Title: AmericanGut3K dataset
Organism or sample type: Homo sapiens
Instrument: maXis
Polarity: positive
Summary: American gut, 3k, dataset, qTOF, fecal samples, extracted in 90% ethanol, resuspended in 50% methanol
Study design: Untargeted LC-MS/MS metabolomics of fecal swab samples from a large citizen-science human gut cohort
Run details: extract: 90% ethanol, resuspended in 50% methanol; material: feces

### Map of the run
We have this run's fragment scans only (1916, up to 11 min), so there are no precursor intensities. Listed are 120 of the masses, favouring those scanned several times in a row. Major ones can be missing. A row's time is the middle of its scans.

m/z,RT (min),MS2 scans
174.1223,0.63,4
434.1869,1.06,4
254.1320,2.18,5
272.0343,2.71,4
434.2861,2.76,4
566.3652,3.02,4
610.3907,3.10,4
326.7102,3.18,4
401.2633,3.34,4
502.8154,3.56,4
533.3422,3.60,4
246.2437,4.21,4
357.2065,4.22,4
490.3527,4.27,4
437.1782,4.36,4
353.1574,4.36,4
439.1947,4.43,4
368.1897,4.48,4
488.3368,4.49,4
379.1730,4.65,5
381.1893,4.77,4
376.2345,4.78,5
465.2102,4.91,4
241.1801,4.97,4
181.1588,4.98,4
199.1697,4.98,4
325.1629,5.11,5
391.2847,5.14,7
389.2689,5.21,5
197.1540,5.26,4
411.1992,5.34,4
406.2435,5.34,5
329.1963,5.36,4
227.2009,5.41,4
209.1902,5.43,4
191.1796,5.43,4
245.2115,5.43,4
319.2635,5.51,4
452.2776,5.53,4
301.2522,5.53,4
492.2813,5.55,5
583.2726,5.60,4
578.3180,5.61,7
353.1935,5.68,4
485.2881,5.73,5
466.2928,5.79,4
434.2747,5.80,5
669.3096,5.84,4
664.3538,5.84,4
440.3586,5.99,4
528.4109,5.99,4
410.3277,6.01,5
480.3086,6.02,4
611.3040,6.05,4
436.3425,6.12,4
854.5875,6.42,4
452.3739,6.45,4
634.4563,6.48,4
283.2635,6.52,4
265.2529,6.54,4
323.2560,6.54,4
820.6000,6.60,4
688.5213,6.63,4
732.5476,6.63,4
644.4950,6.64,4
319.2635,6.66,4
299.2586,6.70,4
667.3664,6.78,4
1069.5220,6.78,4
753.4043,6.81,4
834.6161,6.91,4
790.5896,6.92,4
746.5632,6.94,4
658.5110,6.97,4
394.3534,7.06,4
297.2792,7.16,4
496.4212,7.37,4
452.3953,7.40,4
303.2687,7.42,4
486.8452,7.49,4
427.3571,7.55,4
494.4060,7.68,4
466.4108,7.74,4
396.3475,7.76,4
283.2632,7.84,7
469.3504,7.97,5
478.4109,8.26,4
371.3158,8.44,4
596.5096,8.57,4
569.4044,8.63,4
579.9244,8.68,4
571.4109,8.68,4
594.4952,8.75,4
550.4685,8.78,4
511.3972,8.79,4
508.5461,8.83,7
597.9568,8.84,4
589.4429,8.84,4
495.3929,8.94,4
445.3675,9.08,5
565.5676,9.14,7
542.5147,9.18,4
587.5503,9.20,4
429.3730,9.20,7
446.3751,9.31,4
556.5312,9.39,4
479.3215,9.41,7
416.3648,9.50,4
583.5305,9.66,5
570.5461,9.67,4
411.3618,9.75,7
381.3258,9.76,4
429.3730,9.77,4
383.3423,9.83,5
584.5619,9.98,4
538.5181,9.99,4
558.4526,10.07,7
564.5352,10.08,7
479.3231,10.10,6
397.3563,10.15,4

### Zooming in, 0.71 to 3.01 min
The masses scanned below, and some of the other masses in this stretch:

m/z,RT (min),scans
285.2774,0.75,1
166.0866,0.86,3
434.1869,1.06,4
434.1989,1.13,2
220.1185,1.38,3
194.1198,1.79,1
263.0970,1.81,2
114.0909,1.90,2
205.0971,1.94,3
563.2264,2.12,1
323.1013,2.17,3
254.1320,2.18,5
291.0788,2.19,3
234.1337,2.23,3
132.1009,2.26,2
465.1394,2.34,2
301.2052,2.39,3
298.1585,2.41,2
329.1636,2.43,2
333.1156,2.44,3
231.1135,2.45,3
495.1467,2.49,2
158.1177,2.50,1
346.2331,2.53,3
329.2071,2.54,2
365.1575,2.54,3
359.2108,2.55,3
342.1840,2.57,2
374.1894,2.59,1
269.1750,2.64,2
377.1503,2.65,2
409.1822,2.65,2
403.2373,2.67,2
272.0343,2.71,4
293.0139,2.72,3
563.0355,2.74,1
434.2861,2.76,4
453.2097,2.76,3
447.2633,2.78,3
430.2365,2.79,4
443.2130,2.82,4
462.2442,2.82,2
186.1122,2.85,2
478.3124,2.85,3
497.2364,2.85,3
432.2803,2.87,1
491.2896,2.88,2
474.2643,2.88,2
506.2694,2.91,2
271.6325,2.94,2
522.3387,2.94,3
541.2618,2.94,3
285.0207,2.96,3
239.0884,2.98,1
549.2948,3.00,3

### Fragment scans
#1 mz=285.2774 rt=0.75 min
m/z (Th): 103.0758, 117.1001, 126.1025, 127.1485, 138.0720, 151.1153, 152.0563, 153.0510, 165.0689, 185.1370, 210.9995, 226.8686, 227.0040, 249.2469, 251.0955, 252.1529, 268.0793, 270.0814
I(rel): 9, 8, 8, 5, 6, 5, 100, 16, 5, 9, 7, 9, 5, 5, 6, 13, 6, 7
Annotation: By mass alone: 126.1025 C6H12N3+, 103.0758 C5H11O2+.

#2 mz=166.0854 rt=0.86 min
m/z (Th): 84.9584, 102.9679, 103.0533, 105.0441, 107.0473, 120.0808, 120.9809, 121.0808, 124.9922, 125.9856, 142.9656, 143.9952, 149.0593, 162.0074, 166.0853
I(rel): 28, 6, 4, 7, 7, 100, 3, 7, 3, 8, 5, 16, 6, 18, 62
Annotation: [M+H]+ of C9H11NO2: Phenylalanine, NC(Cc1ccccc1)C(=O)O. Confidence 0.97. Class: Carboxylic acids and derivatives.
Chance of each structure for C9H11NO2 [M+H]+:
- Phenylalanine, NC(Cc1ccccc1)C(=O)O: 0.97
- something else: 0.03
Peaks:
- 120.0808 = C8H10N+ phenylalanine immonium
- 149.0593 = C9H9O2+ (NH3 lost)
- 166.0853 = C9H12NO2+ (precursor)

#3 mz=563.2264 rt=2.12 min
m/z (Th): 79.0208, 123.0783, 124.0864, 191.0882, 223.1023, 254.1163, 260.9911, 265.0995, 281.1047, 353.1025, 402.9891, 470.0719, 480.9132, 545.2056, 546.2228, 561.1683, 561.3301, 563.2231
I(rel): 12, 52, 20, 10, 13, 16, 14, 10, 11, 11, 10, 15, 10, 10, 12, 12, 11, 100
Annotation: By mass alone: 124.0864 C6H10N3+.

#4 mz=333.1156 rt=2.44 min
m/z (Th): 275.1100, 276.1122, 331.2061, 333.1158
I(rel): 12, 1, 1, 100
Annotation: The ion is C12H22NaO9+. Confidence 0.92.
Peaks:
- 275.1100 = C10H20NaO7+ (C2H2O2 lost)
- 333.1158 = C12H22NaO9+ (precursor)

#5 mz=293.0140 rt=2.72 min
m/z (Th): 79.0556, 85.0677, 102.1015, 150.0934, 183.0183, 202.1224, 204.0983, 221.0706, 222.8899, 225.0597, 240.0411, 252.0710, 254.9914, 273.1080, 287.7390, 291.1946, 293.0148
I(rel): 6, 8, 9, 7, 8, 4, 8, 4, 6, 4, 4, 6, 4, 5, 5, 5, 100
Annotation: Best ion formula, uncertain: C9H10N4NaO2S2+. Another ion of the same compound would help confirm this.

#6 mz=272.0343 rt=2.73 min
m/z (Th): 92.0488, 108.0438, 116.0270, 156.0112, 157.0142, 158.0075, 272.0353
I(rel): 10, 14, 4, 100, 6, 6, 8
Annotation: By mass alone: 108.0438 C6H6NO+. Formula candidates: C9H10N3O5S+ 0.13.

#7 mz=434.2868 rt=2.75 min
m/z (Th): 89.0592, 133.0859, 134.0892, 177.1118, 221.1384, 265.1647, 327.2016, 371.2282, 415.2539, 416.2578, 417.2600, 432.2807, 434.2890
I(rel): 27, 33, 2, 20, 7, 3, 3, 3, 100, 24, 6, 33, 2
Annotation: By mass alone: 89.0592 C4H9O2+. Often a marker: 89.0592 (polyethylene glycol unit); isomers are possible.

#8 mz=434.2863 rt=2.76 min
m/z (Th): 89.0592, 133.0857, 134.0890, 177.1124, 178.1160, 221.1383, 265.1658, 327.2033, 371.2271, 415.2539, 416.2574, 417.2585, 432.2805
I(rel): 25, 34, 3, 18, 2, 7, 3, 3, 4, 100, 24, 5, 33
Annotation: By mass alone: 89.0592 C4H9O2+. Often a marker: 89.0592 (polyethylene glycol unit); isomers are possible.

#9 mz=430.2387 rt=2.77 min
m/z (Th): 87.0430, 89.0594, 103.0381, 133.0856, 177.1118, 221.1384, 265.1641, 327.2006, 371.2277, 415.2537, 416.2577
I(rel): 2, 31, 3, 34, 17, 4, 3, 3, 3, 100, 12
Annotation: By mass alone: 89.0594 C4H9O2+. Often a marker: 89.0594 (polyethylene glycol unit); isomers are possible.

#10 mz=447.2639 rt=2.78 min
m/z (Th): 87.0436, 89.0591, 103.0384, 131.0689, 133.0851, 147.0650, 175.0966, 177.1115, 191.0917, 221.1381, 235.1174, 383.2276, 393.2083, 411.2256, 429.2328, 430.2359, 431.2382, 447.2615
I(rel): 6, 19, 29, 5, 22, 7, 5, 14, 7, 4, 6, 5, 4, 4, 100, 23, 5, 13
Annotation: By mass alone: 147.0650 C6H11O4+, 103.0384 C4H7O3+, 89.0591 C4H9O2+, 87.0436 C4H7O2+. Often a marker: 89.0591 (polyethylene glycol unit); isomers are possible.

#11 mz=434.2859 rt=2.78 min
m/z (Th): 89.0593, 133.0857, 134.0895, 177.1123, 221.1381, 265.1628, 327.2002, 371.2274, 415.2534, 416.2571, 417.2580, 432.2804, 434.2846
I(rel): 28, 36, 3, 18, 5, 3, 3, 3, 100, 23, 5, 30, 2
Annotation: By mass alone: 89.0593 C4H9O2+. Often a marker: 89.0593 (polyethylene glycol unit); isomers are possible.

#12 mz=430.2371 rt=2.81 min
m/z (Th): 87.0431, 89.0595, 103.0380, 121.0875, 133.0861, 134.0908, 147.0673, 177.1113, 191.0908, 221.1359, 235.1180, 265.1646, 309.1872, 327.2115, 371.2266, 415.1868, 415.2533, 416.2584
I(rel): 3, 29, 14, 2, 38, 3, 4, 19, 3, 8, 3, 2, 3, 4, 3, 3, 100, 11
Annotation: By mass alone: 89.0595 C4H9O2+. Often a marker: 89.0595 (polyethylene glycol unit); isomers are possible.

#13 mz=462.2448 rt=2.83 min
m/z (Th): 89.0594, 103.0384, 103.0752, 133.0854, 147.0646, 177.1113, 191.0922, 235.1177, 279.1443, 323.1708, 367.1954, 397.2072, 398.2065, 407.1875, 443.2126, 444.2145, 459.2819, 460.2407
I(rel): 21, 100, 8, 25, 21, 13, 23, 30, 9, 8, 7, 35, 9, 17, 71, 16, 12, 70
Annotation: By mass alone: 103.0752 C5H11O2+, 103.0384 C4H7O3+, 89.0594 C4H9O2+. Often a marker: 89.0594 (polyethylene glycol unit); isomers are possible.

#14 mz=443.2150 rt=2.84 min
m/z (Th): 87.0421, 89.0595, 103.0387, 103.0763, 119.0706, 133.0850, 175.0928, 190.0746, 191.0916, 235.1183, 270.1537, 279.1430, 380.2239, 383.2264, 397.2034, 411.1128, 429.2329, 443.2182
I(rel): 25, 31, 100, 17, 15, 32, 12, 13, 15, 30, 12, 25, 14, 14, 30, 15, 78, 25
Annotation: By mass alone: 119.0706 C5H11O3+, 103.0387 C4H7O3+, 89.0595 C4H9O2+. Often a marker: 89.0595 (polyethylene glycol unit); isomers are possible.

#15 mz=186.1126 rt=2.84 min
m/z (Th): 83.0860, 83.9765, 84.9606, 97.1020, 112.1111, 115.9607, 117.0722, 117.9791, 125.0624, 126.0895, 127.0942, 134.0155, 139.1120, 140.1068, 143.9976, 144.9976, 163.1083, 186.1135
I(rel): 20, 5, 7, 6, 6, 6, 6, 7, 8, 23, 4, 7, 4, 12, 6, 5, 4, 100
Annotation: Likely formula C9H15NO3 ([M+H]+, ion C9H16NO3+).

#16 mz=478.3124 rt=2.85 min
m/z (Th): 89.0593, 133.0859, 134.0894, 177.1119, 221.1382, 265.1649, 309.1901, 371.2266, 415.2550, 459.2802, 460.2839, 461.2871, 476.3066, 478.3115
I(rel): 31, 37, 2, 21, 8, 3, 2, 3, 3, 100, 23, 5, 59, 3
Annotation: By mass alone: 89.0593 C4H9O2+. Often a marker: 89.0593 (polyethylene glycol unit); isomers are possible.

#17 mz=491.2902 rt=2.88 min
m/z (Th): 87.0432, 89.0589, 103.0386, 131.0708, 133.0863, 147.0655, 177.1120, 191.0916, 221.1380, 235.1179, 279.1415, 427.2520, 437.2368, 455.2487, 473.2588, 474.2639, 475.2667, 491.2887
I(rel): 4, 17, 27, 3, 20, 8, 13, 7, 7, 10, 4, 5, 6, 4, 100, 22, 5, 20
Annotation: Best ion formula, uncertain: C28H44O5P+. The call may need more than this one scan.

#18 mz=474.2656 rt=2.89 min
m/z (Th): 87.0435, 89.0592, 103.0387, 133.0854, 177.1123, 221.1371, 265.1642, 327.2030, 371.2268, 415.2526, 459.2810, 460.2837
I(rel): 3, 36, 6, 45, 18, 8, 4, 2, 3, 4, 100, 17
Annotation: By mass alone: 103.0387 C4H7O3+, 89.0592 C4H9O2+. Often a marker: 89.0592 (polyethylene glycol unit); isomers are possible.

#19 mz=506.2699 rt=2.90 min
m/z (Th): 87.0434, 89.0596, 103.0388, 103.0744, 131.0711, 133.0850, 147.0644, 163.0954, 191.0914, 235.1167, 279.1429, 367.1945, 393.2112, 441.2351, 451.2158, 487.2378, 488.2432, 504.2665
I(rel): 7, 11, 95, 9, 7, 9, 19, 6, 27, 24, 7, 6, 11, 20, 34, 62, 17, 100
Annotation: By mass alone: 103.0388 C4H7O3+, 89.0596 C4H9O2+.

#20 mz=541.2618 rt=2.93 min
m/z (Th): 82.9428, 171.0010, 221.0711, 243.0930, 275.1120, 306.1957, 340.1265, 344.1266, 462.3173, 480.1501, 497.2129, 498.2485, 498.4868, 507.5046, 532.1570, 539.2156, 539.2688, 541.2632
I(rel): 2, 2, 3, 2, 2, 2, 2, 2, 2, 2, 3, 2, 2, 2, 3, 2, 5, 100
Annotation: Best ion formula, uncertain: C22H46KO12+. This scan alone may not settle the call.

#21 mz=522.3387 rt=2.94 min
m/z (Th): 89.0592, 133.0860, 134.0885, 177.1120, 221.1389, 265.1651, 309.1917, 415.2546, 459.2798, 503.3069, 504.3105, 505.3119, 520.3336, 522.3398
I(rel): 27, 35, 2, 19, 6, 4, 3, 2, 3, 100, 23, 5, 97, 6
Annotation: By mass alone: 89.0592 C4H9O2+. Often a marker: 89.0592 (polyethylene glycol unit); isomers are possible.

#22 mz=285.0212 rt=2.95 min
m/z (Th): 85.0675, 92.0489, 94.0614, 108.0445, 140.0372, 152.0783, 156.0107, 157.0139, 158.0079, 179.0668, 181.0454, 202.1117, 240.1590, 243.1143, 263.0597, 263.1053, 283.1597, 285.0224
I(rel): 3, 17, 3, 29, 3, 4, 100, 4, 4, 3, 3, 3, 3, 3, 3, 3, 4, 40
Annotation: [M+H]+ of C10H9ClN4O2S; best candidate, uncertain: Sulfachloropyridazine, Nc1ccc(S(=O)(=O)Nc2ccc(Cl)nn2)cc1. Confidence 0.53. Class: Benzene and substituted derivatives. This scan alone may not settle the call.
Chance of each structure for C10H9ClN4O2S [M+H]+:
- Sulfachloropyridazine, Nc1ccc(S(=O)(=O)Nc2ccc(Cl)nn2)cc1: 0.53
- Sulfaclozine, Nc1ccc(S(=O)(=O)Nc2cncc(Cl)n2)cc1: 0.19
- something else: 0.28
Peaks:
- 92.0489 = C6H6N+ (C4H4ClN3O2S lost)
- 108.0445 = C6H6NO+ (C4H4ClN3OS lost)
- 156.0107 = C6H6NO2S+ (C4H4ClN3 lost)
- 285.0224 = C10H10ClN4O2S+ (precursor)

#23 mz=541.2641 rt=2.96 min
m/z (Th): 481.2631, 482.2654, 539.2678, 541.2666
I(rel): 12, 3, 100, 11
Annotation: Best ion formula, uncertain: C22H46KO12+. This scan alone may not settle the call. Much of the strong signal is not assigned to this ion.

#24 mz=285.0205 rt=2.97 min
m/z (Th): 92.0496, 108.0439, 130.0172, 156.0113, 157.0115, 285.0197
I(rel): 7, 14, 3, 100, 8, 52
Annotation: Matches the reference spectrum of Sulfachloropyridazine. Formula C10H9ClN4O2S, ion [M+H]+, structure Nc1ccc(S(=O)(=O)Nc2ccc(Cl)nn2)cc1. Ambiguous: Sulfaclozine (Nc1ccc(S(=O)(=O)Nc2cncc(Cl)n2)cc1) fits too. (Benzenoids > Benzene and substituted derivatives).
Peaks:
- 92.0496 = C6H6N+ (C4H4ClN3O2S lost)
- 108.0439 = C6H6NO+ (C4H4ClN3OS lost)
- 130.0172 = C4H5ClN3+ (C6H5NO2S lost)
- 156.0113 = C6H6NO2S+ (C4H4ClN3 lost)
- 285.0197 = C10H10ClN4O2S+ (precursor)

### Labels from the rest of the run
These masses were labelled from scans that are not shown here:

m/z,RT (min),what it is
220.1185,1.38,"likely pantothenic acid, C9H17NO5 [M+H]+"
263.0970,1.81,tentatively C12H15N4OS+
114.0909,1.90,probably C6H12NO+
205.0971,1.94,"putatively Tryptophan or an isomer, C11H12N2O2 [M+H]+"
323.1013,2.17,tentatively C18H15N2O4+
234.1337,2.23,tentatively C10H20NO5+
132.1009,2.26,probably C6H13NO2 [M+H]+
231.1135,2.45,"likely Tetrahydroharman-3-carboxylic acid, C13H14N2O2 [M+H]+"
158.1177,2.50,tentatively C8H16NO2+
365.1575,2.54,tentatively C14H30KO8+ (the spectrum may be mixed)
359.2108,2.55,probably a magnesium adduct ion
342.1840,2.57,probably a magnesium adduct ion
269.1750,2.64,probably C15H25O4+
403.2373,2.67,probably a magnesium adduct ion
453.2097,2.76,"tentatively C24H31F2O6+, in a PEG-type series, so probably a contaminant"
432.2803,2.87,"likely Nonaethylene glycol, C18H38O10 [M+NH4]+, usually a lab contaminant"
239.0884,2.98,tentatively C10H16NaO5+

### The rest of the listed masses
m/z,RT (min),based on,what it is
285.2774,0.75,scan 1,unknown
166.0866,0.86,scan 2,"Phenylalanine, C9H11NO2 [M+H]+"
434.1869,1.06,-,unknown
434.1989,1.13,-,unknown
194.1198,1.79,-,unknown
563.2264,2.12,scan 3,unknown
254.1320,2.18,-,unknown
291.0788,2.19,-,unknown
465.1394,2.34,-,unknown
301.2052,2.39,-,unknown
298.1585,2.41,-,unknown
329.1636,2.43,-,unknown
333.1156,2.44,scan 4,C12H22NaO9+
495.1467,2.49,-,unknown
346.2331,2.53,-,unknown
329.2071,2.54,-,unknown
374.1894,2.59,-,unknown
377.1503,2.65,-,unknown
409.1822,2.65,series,"probably an ethoxylated polymer, in a series 44.026 Da apart in neutral mass"
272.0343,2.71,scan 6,unknown
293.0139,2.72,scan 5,tentatively C9H10N4NaO2S2+
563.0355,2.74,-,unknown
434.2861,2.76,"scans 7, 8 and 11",unknown
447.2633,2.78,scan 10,unknown
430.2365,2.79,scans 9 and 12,unknown
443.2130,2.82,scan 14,unknown
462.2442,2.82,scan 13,unknown
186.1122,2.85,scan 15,probably C9H15NO3 [M+H]+
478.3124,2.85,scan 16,unknown
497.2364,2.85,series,"probably an ethoxylated polymer, in a series 44.026 Da apart in neutral mass"
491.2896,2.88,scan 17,tentatively C28H44O5P+
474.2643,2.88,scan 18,unknown
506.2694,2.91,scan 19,unknown
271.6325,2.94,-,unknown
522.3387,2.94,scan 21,unknown
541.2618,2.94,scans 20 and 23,"tentatively C22H46KO12+, in a PEG-type series, so probably a contaminant"
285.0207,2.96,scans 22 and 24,"putatively Sulfachloropyridazine or an isomer, C10H9ClN4O2S [M+H]+, often an added standard"
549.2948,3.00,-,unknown